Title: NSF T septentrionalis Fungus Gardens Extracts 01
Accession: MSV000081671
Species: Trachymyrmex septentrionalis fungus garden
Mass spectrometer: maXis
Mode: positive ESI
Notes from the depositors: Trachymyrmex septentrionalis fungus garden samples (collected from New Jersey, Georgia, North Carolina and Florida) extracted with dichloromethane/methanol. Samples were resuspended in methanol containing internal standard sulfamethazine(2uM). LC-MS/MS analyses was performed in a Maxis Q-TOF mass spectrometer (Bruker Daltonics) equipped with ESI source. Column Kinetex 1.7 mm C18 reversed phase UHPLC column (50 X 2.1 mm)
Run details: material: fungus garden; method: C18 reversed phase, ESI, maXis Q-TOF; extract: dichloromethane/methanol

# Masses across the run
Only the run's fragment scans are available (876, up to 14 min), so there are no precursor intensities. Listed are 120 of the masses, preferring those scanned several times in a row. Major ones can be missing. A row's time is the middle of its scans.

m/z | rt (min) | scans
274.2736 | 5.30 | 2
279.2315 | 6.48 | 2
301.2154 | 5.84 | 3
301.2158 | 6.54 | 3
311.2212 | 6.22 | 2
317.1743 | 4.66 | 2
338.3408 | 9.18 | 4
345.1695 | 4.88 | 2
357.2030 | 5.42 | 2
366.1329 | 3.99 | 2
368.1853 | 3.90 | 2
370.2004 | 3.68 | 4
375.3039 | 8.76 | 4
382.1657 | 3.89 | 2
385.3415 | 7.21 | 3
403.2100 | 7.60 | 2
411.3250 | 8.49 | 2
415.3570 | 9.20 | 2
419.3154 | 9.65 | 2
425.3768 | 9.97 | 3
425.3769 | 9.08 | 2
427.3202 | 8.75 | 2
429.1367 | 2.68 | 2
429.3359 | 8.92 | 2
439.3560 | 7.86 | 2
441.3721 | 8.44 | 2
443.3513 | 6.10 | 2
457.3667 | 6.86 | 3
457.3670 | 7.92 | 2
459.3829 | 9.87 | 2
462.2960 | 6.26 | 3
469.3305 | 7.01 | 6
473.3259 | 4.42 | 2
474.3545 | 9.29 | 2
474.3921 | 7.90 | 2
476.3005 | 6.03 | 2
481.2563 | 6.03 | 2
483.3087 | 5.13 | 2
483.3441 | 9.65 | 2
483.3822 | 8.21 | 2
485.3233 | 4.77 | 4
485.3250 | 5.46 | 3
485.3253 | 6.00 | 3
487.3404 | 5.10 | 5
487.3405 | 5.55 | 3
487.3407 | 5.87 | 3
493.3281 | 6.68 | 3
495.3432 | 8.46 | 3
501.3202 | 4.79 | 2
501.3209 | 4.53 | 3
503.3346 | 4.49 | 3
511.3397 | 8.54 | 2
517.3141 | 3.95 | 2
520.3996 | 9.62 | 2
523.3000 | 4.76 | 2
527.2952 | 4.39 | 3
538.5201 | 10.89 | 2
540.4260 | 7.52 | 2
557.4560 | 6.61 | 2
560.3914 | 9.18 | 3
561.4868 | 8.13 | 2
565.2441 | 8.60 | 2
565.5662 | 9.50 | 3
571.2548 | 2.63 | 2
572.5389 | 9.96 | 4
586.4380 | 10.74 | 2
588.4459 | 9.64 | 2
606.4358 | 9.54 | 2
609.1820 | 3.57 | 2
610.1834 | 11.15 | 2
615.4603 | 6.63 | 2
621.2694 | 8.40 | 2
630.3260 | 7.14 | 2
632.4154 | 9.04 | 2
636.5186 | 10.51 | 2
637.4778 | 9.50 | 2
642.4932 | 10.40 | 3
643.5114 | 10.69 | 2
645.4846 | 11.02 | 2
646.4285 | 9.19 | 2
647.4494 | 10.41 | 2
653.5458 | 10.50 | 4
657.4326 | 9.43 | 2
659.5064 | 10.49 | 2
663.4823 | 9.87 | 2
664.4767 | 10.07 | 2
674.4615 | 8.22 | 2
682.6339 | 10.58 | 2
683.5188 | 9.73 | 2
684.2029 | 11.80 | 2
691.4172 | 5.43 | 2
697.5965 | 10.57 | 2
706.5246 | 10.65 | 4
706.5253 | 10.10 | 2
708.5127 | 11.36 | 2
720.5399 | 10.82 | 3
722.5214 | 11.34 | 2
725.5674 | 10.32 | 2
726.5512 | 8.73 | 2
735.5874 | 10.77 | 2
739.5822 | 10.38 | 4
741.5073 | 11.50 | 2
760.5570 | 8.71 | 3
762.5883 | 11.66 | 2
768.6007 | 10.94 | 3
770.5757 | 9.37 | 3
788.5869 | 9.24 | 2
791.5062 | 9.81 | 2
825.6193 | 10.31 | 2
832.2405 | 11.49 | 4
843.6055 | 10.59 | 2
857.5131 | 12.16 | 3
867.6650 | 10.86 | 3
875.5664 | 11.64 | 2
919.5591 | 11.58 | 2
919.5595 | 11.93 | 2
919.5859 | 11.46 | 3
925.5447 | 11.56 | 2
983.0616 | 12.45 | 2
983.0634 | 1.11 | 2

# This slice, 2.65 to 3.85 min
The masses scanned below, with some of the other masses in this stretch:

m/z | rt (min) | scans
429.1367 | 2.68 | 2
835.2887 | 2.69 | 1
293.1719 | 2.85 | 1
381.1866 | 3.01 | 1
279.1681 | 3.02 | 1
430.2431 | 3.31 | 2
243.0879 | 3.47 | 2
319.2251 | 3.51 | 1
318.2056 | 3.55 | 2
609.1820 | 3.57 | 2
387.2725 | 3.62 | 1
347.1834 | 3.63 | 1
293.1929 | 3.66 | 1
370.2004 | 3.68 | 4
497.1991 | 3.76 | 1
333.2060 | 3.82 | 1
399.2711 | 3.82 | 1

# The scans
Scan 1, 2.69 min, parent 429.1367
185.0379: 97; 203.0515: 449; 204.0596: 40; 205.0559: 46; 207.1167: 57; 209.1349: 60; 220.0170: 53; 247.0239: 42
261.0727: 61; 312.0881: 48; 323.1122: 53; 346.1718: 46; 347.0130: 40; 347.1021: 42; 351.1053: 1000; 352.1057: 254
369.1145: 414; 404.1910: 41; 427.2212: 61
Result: The ion is C17H26NaO11+. Estimated probability 0.99.
Assigned peaks: m/z 203.0515 C6H12NaO6+; m/z 207.1167 C16H15+; m/z 261.0727 C12H14NaO5+; m/z 323.1122 C16H19O7+; m/z 351.1053 C15H20NaO8+ (loss of C2H6O3); m/z 369.1145 C15H22NaO9+ (loss of C2H4O2)

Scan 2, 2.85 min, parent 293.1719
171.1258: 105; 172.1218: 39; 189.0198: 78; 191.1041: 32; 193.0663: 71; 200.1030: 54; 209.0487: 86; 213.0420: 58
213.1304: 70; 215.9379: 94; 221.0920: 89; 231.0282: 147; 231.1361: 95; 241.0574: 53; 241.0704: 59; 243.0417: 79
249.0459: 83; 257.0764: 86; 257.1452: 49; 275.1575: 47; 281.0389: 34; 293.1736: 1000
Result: The ion is C15H26NaO4+. A better scan would help confirm this.

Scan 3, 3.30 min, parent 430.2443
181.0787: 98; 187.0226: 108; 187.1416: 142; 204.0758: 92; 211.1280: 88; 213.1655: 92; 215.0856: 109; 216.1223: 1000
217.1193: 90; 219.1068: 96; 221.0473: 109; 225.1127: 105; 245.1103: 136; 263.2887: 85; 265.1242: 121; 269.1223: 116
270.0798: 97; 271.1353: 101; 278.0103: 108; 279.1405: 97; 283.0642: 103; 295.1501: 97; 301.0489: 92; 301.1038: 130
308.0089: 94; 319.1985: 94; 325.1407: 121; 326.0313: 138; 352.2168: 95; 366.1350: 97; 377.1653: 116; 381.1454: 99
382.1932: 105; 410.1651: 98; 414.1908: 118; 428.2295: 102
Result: Ion formula probably C21H36NO8+. A better scan would help confirm this.

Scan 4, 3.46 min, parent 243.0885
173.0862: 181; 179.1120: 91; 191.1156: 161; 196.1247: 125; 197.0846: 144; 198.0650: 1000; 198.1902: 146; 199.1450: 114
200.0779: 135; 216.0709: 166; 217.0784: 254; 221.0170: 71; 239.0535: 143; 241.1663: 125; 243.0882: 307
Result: Ion formula probably C12H11N4O2+. A better scan would help confirm this. Some main peaks are unassigned, so the spectrum may be mixed.

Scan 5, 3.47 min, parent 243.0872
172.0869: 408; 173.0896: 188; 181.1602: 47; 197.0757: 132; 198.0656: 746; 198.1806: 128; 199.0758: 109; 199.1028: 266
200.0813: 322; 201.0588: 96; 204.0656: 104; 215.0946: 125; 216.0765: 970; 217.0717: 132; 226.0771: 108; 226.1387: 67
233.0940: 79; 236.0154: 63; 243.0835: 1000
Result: Mass differences fit HCN to 216.0765, HNCO to 200.0813, CH3NO to 198.0656. Formula candidates: C12H11N4O2+, score 0.57. If right, neutral C12H10N4O2, [M+H]+. If C12H11N4O2+: assigned product ions: 217.0717 C10H9N4O2+, 216.0765 C11H10N3O2+, 200.0813 C11H10N3O+, 198.0656 C11H8N3O+, 172.0869 C10H10N3+. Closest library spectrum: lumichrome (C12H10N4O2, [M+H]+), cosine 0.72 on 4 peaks; too weak to name it.

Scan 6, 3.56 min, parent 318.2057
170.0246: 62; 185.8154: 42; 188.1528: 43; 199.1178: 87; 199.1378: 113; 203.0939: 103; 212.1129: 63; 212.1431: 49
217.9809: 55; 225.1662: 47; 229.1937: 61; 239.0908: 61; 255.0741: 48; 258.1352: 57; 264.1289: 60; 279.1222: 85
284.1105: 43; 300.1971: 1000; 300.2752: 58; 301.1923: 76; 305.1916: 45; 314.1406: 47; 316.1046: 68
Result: The ion is C19H28NO3+.

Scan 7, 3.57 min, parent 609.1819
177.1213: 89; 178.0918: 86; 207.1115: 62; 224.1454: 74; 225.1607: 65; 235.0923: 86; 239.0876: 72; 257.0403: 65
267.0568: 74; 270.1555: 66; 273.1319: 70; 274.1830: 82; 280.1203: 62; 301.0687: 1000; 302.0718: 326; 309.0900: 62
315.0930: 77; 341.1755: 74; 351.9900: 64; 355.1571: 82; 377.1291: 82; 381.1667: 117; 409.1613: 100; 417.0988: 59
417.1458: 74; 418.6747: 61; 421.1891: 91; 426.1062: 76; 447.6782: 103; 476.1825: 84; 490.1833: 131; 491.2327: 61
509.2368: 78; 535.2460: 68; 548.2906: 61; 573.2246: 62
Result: The ion is C28H33O15+.

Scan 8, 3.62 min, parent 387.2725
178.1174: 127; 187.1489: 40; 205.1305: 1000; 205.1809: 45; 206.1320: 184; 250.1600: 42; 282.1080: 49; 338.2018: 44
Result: The ion is C20H36N4NaO2+. A better scan would help confirm this. Estimated probability 0.96.
Assigned peaks: m/z 187.1489 C14H19+; m/z 205.1305 C10H18N2NaO+

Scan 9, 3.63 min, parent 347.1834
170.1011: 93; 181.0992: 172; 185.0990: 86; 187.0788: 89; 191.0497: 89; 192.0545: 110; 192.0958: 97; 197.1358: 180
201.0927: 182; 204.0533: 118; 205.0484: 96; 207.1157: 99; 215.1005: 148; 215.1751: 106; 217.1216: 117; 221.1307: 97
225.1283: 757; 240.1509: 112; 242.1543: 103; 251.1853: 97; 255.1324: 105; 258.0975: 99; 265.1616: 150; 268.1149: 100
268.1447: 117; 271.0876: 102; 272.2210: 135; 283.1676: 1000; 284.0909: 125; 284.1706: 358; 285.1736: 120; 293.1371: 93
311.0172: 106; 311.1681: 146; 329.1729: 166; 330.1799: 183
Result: The ion is C20H27O5+. A better scan would help confirm this.

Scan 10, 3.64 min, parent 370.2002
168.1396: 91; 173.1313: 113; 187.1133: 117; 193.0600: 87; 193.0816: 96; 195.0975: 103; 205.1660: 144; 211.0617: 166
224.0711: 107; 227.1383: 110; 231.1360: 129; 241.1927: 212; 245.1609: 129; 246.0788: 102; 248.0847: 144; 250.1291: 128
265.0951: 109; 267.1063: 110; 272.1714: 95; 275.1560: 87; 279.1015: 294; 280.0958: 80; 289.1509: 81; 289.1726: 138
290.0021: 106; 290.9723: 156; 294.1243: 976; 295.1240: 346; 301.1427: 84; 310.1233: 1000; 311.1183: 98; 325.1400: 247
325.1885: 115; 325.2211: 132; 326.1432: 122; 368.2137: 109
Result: Ion formula probably C22H28NO4+. Some main peaks are unassigned, so the spectrum may be mixed.

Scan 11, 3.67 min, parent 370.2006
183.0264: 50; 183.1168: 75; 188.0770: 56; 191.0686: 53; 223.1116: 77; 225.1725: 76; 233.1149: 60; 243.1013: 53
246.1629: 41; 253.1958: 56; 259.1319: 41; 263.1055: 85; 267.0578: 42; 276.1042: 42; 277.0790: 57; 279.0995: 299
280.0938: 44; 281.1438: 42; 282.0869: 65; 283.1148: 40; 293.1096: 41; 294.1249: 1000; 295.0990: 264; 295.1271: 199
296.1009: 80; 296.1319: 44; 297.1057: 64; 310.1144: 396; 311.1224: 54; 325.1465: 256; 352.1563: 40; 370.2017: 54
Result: The ion is C22H28NO4+.

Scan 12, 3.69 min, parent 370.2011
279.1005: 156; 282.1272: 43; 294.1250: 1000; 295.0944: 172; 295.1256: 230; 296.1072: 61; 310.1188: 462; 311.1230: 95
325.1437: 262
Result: The ion is C22H28NO4+. A better scan would help confirm this. Estimated probability 0.98.
Assigned peaks: m/z 282.1272 C21H16N+; m/z 294.1250 C19H18O3+•; m/z 310.1188 C19H18O4+•; m/z 325.1437 C20H21O4+ (loss of C2H7N)

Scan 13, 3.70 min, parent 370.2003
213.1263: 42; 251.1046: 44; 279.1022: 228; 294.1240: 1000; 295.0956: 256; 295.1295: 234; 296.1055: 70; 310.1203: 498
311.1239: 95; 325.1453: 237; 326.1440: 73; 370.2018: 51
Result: The ion is C22H28NO4+. A better scan would help confirm this. Estimated probability 0.98.
Assigned peaks: m/z 213.1263 C15H17O+; m/z 294.1240 C19H18O3+•; m/z 310.1203 C19H18O4+•; m/z 370.2018 C22H28NO4+ (precursor)

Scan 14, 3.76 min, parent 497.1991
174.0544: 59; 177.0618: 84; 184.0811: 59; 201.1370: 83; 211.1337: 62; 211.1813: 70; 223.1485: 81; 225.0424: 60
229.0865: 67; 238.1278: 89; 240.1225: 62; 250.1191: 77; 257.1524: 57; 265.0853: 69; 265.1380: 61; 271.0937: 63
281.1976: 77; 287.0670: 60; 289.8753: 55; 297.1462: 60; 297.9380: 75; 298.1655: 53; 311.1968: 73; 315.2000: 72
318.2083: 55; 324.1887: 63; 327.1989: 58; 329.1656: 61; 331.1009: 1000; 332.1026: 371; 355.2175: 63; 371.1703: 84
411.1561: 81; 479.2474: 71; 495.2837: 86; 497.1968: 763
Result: Ion formula probably C22H34NaO11+. Estimated probability 0.58.
Assigned peaks: m/z 211.1337 C12H19O3+; m/z 223.1485 C17H19+; m/z 229.0865 C14H13O3+; m/z 257.1524 C17H21O2+; m/z 265.0853 C17H13O3+; m/z 271.0937 C14H16NaO4+; m/z 297.1462 C17H22NaO3+; m/z 311.1968 C19H28NaO2+; m/z 371.1703 C18H27O8+; m/z 497.1968 C22H34NaO11+ (precursor)

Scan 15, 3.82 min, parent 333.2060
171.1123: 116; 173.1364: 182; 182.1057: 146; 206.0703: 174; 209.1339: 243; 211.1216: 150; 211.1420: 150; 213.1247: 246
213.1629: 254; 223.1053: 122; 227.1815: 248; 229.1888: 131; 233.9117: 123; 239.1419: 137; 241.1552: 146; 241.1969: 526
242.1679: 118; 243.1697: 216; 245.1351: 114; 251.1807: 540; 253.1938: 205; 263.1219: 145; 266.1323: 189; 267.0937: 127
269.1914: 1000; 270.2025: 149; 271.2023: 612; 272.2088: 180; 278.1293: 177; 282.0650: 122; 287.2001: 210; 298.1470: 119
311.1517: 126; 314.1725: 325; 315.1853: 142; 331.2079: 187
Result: Ion formula probably C20H29O4+. Some main peaks are unassigned, so the spectrum may be mixed.

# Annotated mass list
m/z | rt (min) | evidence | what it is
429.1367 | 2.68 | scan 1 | C17H26NaO11+
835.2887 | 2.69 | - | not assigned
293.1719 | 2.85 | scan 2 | probably C15H26NaO4+
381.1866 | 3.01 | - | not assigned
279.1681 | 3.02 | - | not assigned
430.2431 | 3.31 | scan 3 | tentatively C21H36NO8+
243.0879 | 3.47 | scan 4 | tentatively C12H11N4O2+ (the spectrum may be mixed)
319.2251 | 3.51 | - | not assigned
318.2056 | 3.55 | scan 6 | probably C19H28NO3+
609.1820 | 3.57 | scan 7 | probably C28H33O15+
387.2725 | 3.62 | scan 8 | probably C20H36N4NaO2+
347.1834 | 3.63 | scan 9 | probably C20H27O5+
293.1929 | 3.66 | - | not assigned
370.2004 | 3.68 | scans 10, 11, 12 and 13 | tentatively C22H28NO4+ (the spectrum may be mixed)
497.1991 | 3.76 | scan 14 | tentatively C22H34NaO11+
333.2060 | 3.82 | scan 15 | tentatively C20H29O4+ (the spectrum may be mixed)
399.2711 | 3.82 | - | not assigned